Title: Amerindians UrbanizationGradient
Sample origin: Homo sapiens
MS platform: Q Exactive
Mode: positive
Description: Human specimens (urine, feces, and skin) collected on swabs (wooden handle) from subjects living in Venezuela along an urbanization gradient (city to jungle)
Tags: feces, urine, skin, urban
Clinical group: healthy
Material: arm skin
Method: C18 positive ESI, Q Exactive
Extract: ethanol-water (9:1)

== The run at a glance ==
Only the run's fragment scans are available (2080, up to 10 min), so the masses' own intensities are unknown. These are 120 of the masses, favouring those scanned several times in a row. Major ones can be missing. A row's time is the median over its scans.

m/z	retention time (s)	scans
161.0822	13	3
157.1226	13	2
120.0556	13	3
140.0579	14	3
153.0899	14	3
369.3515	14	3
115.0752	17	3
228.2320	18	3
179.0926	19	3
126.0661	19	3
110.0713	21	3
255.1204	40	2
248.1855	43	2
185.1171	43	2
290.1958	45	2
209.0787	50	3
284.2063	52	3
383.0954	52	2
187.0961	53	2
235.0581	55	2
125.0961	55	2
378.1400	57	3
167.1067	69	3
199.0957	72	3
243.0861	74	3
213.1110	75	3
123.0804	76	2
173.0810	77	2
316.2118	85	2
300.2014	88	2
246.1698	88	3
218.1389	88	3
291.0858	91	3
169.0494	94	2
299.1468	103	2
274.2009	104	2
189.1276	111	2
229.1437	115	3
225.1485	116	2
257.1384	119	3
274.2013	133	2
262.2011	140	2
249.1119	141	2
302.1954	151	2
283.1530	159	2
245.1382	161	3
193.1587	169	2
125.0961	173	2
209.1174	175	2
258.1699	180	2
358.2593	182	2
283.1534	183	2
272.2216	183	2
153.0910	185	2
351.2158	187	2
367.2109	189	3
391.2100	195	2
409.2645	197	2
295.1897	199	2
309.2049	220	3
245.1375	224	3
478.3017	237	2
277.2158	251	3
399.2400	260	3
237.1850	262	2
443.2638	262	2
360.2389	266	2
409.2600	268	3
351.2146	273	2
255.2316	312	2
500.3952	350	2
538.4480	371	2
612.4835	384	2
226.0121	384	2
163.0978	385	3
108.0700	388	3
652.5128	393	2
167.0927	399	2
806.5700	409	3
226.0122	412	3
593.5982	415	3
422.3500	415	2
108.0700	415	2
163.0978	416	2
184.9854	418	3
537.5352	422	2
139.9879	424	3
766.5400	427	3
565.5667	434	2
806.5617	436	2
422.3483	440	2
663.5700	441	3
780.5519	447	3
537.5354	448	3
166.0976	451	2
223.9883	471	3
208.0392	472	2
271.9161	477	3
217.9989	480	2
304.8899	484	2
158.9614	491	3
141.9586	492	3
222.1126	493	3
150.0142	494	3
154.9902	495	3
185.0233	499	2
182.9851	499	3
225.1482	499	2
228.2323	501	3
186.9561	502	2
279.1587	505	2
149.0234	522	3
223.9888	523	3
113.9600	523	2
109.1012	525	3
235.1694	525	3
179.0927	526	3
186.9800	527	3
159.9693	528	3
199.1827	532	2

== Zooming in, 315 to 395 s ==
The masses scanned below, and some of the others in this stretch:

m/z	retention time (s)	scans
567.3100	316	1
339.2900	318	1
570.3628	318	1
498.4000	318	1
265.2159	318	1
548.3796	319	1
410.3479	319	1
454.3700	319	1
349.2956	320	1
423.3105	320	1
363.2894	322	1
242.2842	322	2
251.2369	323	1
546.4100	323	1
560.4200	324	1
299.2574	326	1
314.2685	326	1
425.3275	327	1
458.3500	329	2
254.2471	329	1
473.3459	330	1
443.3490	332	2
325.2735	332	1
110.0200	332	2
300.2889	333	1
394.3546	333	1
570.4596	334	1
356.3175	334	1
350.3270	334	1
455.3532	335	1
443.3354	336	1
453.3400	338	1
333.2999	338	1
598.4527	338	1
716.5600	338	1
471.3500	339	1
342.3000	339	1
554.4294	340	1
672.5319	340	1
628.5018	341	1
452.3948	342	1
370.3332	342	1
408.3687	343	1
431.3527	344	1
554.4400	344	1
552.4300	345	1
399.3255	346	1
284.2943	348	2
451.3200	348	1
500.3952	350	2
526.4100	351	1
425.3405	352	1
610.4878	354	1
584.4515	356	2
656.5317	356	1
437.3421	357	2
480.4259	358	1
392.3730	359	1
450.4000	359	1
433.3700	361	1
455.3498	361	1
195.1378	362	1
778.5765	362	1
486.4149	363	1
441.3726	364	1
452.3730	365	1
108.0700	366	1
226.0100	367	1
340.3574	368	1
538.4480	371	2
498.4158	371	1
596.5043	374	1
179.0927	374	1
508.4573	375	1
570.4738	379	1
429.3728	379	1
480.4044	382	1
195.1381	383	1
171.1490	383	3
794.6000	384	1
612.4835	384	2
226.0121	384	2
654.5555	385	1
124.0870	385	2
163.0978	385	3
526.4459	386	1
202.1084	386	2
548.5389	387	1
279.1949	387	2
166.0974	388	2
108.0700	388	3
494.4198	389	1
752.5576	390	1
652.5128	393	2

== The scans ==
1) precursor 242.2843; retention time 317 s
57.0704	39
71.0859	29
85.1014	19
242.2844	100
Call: Peaks explained: 85.1014 C6H13+, 71.0859 C5H11+, 57.0704 C4H9+. Composition C16H36N+; not identified further. Likely class: Organonitrogen compounds.

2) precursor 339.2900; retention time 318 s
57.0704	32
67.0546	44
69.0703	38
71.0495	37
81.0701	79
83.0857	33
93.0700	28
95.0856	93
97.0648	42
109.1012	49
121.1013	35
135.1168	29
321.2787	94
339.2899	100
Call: Composition C21H39O3+; not identified further. Likely class: Fatty Acyls.

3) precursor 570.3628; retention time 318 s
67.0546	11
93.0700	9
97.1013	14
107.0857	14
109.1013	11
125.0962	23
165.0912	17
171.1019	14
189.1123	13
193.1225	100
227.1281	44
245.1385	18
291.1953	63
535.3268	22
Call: Composition C28H53NNaO9+; not identified further. This ion alone may not settle the call.

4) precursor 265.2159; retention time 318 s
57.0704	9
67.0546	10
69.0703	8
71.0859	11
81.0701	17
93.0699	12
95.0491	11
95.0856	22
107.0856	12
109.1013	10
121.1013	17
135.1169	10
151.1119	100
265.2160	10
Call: Composition C17H29O2+; not identified further.

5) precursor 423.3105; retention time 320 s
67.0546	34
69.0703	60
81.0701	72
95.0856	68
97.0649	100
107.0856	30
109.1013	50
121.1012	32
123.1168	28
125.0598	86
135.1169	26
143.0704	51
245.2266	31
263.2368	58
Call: Fragments: 263.2368 C18H31O+, 125.0598 C7H9O2+, 97.0649 C6H9O+, 95.0856 C7H11+, 81.0701 C6H9+, 69.0703 C5H9+. Composition C25H43O5+; not identified further.

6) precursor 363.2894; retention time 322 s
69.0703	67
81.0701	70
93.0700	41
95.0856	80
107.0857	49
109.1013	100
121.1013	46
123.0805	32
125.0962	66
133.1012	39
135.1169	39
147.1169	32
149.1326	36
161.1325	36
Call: Assigned product ions: 109.1013 C8H13+, 95.0856 C7H11+, 81.0701 C6H9+. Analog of FA 20:4; mass difference +58.0419, +C3H6O. So [M+H]+ of C23H38O3. The formula is firmer than the structure.

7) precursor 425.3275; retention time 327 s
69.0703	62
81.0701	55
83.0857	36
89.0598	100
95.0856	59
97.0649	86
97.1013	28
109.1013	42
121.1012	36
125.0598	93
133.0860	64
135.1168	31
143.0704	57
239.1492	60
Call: Fragment formulas: 125.0598 C7H9O2+, 97.0649 C6H9O+. Formula C25H44O5 ([M+H]+), rings plus double bonds: 4. No structure assigned.

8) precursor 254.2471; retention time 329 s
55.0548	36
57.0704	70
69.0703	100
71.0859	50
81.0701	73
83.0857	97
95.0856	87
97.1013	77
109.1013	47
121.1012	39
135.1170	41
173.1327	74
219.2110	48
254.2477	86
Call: Fragments: 95.0856 C7H11+, 83.0857 C6H11+, 69.0703 C5H9+. Level 3: related to the [M+H-H2O]+ ion of 16-hydroxypalmitic acid, O=C(O)CCCCCCCCCCCCCCCO, with +HN -O (-0.9840 Da). Ion formula C16H32NO+. Suggests O replaced by NH (such as acid to amide). The link is tentative.

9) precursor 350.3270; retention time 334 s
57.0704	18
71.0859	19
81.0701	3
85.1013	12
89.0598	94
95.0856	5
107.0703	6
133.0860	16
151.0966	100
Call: Peaks explained: 151.0966 C6H15O4+, 107.0703 C4H11O3+, 95.0856 C7H11+, 85.1013 C6H13+, 71.0859 C5H11+, 57.0704 C4H9+. [M+NH4]+ of C19H40O4; a weak lead is 2-[2-(2-tridecoxyethoxy)ethoxy]ethanol, CCCCCCCCCCCCCOCCOCCOCCO or something close to it. Likely class: Organooxygen compounds.

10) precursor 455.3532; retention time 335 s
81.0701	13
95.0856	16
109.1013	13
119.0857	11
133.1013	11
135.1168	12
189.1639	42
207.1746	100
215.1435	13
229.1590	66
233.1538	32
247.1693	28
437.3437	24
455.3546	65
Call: Peaks explained: 233.1538 C15H21O2+, 229.1590 C16H21O+, 207.1746 C14H23O+, 189.1639 C14H21+. Composition C30H47O3+; not identified further.

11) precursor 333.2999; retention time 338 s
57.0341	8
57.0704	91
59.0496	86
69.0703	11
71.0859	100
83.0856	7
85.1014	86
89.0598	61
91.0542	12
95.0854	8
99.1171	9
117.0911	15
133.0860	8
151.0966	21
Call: Elutes with scan 9, and together they fit one molecule, C19H40O4, as [M+NH4]+ there and [M+H]+ here. That would make the ion C19H41O4+.

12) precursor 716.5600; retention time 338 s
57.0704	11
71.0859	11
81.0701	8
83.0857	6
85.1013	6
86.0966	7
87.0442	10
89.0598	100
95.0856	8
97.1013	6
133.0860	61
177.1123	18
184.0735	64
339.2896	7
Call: Fragments: 184.0735 C5H15NO4P+, 87.0442 C4H7O2+, 71.0859 C5H11+, 57.0704 C4H9+. Level 3: PC O-32:2 | C40H78NO7P | [M+H]+. Only the total of carbons and double bonds is known.

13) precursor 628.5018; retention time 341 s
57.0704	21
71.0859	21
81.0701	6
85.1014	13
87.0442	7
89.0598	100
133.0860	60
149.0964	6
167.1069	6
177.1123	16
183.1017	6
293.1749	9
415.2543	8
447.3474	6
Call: Assigned ions: 89.0598 C4H9O2+, 71.0859 C5H11+, 57.0704 C4H9+. Level 3: related to the [M+NH4]+ ion of Polidocanol, CCCCCCCCCCCCOCCOCCOCCOCCOCCOCCOCCOCCOCCO, with +C2H4 (+28.0313 Da). That gives C32H66O10 ([M+NH4]+). The link is tentative.

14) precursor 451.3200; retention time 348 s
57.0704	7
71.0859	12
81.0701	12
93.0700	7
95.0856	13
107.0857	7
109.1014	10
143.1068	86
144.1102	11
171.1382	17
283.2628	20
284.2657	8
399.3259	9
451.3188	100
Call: Fragment formulas: 283.2628 C18H35O2+, 171.1382 C10H19O2+, 143.1068 C8H15O2+. Level 4: C30H43O3+.

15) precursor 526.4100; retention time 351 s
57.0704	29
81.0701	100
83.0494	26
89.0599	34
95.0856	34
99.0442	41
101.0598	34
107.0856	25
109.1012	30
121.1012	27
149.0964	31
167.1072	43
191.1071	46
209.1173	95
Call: Peaks explained: 209.1173 C12H17O3+, 191.1071 C12H15O2+, 81.0701 C6H9+. Ion formula probably C30H56NO6+.

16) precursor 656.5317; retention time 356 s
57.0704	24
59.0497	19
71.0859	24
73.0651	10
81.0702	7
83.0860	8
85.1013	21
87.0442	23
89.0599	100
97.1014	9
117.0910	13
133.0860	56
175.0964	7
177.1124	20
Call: Peaks explained: 71.0859 C5H11+, 57.0704 C4H9+. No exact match. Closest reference: Polidocanol, CCCCCCCCCCCCOCCOCCOCCOCCOCCOCCOCCOCCOCCO ([M+NH4]+ 600.4681), shifted by +56.0626 (+C4H8). That gives C34H70O10 ([M+NH4]+). Treat the relationship as a lead only.

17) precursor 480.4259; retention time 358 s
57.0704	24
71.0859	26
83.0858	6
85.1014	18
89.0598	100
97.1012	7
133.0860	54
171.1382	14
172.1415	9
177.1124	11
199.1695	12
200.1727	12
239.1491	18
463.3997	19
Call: Ion C26H58NO6+, likely [M+NH4]+ of C26H54O6; structure open. Likely class: Organooxygen compounds.
Ranked candidates for C26H54O6 [M+NH4]+: 2-[2-[2-[2-(2-hexadecoxyethoxy)ethoxy]ethoxy]ethoxy]ethanol, CCCCCCCCCCCCCCCCOCCOCCOCCOCCOCCO: 48%; other: 52%

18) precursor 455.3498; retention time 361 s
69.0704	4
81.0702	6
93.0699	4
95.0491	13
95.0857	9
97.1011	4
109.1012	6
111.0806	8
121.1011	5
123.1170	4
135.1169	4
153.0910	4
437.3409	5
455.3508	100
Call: Composition C30H47O3+; not identified further. This ion alone may not settle the call.

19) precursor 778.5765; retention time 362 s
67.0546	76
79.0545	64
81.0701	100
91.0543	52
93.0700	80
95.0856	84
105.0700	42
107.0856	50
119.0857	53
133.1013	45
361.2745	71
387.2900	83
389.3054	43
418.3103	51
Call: Assigned product ions: 95.0856 C7H11+, 81.0701 C6H9+. Composition C45H81NO7P+; not identified further. Likely class: Glycerophospholipids.

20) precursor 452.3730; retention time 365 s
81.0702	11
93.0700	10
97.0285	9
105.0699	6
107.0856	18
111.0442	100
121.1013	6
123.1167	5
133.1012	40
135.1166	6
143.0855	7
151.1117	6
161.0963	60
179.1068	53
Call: Assigned product ions: 179.1068 C11H15O2+, 161.0963 C11H13O+, 111.0442 C6H7O2+. Ion formula probably C27H50NO4+.

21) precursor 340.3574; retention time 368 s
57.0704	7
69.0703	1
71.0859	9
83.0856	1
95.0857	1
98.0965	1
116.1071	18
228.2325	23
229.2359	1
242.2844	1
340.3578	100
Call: Assigned product ions: 228.2325 C14H30NO+, 116.1071 C6H14NO+, 71.0859 C5H11+. Ion C22H46NO+, likely [M+H]+ of C22H45NO; structure open.
Ranked candidates for C22H45NO [M+H]+: N,N-bis(2-ethylhexyl)hexanamide, CCCCCC(=O)N(CC(CC)CCCC)CC(CC)CCCC: 19%; N,N-dioctylhexanamide, CCCCCCCCN(CCCCCCCC)C(=O)CCCCC: 7%; other: 74%

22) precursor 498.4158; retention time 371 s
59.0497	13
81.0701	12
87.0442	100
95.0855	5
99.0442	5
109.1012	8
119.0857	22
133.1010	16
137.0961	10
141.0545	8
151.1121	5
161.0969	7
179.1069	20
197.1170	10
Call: Ion formula probably C29H56NO5+. This ion alone may not settle the call.

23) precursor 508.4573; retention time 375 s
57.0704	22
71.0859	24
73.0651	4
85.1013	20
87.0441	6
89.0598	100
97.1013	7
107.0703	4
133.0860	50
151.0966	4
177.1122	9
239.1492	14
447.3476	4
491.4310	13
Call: Fragment formulas: 491.4310 C28H59O6+, 239.1492 C10H23O6+, 97.1013 C7H13+, 85.1013 C6H13+, 71.0859 C5H11+, 57.0704 C4H9+. Ion C28H62NO6+, likely [M+NH4]+ of C28H58O6; structure open.
Ranked candidates for C28H58O6 [M+NH4]+: 2-[2-[2-[2-(2-octadecoxyethoxy)ethoxy]ethoxy]ethoxy]ethanol, CCCCCCCCCCCCCCCCCCOCCOCCOCCOCCOCCO: 49%; other: 51%

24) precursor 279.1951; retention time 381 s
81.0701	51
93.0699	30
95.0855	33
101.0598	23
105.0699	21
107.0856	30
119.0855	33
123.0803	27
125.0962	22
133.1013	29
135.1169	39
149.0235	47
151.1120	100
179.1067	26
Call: Assigned product ions: 151.1120 C10H15O+, 135.1169 C10H15+, 81.0701 C6H9+. Composition C17H27O3+; not identified further.

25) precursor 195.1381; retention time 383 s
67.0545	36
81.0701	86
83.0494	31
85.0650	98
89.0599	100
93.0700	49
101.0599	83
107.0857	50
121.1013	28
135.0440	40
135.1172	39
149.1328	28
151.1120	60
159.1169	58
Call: Peaks explained: 85.0650 C5H9O+, 81.0701 C6H9+. Composition C12H19O2+; not identified further.

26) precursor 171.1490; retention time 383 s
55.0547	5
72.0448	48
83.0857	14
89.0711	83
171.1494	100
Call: Assigned ions: 89.0711 C3H9N2O+, 83.0857 C6H11+, 72.0448 C3H6NO+, 55.0547 C4H7+. Ion C9H19N2O+, likely [M+H]+ of C9H18N2O; structure open.
Ranked candidates for C9H18N2O [M+H]+: 3-Cyclohexyl-1,1-dimethylurea, CN(C)C(=O)NC1CCCCC1: 28%; other: 72%

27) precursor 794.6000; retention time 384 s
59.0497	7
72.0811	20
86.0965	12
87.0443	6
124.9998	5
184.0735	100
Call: Fragments: 184.0735 C5H15NO4P+, 72.0811 C4H10N+. Ion C46H85NO7P+, likely [M+H]+ of C46H84NO7P; structure open. Likely class: Glycerophospholipids.

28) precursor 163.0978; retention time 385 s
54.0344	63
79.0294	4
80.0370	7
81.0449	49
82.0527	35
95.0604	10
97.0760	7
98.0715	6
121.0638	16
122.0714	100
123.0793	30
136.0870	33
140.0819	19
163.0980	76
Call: Fragments: 136.0870 C7H10N3+, 122.0714 C6H8N3+, 97.0760 C5H9N2+, 95.0604 C5H7N2+, 81.0449 C4H5N2+, 54.0344 C3H4N+. Composition C8H11N4+; not identified further.

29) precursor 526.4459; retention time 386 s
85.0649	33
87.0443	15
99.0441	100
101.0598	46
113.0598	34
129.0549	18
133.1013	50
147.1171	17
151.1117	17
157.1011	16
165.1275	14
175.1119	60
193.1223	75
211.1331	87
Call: Fragments: 211.1331 C12H19O3+, 193.1223 C12H17O2+, 175.1119 C12H15O+, 99.0441 C5H7O2+. Level 4: C31H60NO5+.

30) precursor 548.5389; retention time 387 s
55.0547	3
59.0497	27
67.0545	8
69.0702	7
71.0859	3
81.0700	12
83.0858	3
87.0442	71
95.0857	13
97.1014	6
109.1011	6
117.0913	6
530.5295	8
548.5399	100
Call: Ion formula probably C36H70NO2+. This ion alone may not settle the call.

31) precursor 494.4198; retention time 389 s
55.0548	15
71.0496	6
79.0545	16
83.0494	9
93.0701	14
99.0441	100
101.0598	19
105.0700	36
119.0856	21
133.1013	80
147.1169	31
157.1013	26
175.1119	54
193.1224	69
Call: Fragments: 193.1224 C12H17O2+, 175.1119 C12H15O+, 157.1013 C12H13+, 147.1169 C11H15+, 105.0700 C8H9+, 99.0441 C5H7O2+. Ion formula probably C30H56NO4+.

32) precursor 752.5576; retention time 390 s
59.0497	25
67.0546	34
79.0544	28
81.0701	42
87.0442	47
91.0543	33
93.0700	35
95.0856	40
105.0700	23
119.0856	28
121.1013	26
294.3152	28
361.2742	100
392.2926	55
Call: Peaks explained: 392.2926 C20H43NO4P+, 361.2742 C23H37O3+, 95.0856 C7H11+, 93.0700 C7H9+. [M+H]+ of C43H78NO7P. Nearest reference: PE O-38:5; the fit is partial. (ether phosphatidylethanolamine)

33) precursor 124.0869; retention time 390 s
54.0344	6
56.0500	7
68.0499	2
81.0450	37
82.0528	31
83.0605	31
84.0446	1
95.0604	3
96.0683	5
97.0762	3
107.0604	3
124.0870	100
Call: Peaks explained: 83.0605 C4H7N2+, 81.0450 C4H5N2+. Composition C6H10N3+; not identified further.

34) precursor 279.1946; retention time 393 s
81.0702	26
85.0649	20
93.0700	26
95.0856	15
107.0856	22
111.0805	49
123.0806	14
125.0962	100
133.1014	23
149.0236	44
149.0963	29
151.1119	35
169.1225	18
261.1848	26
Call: Assigned product ions: 261.1848 C17H25O2+, 151.1119 C10H15O+, 149.0963 C10H13O+, 111.0805 C7H11O+, 93.0700 C7H9+, 81.0702 C6H9+. Composition C17H27O3+; not identified further.

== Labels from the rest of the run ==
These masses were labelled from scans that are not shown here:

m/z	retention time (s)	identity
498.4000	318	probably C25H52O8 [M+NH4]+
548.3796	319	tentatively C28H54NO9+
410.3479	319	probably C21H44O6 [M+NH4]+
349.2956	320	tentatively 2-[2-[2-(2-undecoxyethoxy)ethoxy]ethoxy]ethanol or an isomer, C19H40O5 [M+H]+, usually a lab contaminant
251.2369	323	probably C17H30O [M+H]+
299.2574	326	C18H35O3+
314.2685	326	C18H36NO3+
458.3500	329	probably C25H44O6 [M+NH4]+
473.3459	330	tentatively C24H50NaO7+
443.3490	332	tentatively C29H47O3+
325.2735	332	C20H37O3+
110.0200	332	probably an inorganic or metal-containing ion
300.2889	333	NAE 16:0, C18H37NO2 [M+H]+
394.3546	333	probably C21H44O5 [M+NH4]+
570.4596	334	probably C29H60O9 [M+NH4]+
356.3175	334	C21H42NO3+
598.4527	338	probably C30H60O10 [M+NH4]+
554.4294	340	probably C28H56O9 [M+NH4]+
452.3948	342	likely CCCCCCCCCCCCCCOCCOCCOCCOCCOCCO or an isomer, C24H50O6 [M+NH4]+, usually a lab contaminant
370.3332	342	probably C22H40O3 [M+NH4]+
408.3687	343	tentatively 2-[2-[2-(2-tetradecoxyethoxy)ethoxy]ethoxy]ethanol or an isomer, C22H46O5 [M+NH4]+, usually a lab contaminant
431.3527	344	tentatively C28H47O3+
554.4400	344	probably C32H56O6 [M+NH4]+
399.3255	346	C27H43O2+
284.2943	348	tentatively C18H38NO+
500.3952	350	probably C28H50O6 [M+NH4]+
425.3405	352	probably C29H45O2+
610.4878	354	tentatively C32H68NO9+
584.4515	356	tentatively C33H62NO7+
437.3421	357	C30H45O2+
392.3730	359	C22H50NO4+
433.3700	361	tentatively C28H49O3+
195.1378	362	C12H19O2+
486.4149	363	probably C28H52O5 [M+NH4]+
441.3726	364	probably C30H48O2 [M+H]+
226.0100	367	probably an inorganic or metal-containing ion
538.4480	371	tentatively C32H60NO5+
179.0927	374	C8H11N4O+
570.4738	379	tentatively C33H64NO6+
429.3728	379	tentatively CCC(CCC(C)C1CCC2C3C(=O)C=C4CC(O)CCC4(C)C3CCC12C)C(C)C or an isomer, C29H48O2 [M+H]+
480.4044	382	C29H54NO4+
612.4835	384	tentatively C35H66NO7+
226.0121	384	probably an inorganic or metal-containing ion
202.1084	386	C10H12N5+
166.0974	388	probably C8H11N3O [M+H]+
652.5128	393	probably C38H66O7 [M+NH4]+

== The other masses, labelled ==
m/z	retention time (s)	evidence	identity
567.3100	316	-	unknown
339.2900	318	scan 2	C21H39O3+
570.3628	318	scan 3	probably C28H53NNaO9+
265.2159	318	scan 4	C17H29O2+
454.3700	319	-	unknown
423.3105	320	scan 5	C25H43O5+
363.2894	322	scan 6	probably C23H38O3 [M+H]+
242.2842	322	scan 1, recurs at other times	C16H36N+ (perhaps background, or a peak's tail)
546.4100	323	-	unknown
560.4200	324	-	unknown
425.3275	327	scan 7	probably C25H44O5 [M+H]+
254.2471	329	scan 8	C16H32NO+
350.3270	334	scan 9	tentatively 2-[2-(2-tridecoxyethoxy)ethoxy]ethanol or an isomer, C19H40O4 [M+NH4]+, usually a lab contaminant
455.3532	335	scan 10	C30H47O3+
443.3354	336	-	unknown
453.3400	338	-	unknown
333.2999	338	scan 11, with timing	probably [M+H]+ of the molecule that gives 350.3270 (tentatively 2-[2-(2-tridecoxyethoxy)ethoxy]ethanol or an isomer), usually a lab contaminant
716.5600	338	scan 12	PC O-32:2, C40H78NO7P [M+H]+
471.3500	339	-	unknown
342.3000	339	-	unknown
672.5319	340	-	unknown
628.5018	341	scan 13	probably C32H66O10 [M+NH4]+, in a PEG-type series, so probably a contaminant
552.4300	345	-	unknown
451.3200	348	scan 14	C30H43O3+
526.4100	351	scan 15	tentatively C30H56NO6+
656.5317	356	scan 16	probably C34H70O10 [M+NH4]+
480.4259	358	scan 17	probably C26H54O6 [M+NH4]+
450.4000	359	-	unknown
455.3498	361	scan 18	probably C30H47O3+
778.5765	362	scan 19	C45H81NO7P+
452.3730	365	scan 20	tentatively C27H50NO4+
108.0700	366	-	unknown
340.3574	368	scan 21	probably C22H45NO [M+H]+
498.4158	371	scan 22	tentatively C29H56NO5+
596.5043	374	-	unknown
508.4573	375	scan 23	probably C28H58O6 [M+NH4]+
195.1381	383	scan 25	C12H19O2+
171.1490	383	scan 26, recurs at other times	probably C9H18N2O [M+H]+ (perhaps background, or a peak's tail)
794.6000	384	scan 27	probably C46H84NO7P [M+H]+
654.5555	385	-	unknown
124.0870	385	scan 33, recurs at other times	C6H10N3+ (perhaps background, or a peak's tail)
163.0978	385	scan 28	C8H11N4+
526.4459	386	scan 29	C31H60NO5+
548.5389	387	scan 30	tentatively C36H70NO2+
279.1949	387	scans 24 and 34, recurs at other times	C17H27O3+ (perhaps background, or a peak's tail)
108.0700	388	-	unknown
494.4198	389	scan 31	tentatively C30H56NO4+
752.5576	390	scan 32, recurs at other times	tentatively PE O-38:5 or an isomer, C43H78NO7P [M+H]+ (perhaps background, or a peak's tail)

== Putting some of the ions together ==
- At 334 s, 2 masses probably come from one molecule, tentatively 2-[2-(2-tridecoxyethoxy)ethoxy]ethanol or an isomer (C19H40O4), usually a lab contaminant: 350.3270 [M+NH4]+ and 333.2999 [M+H]+.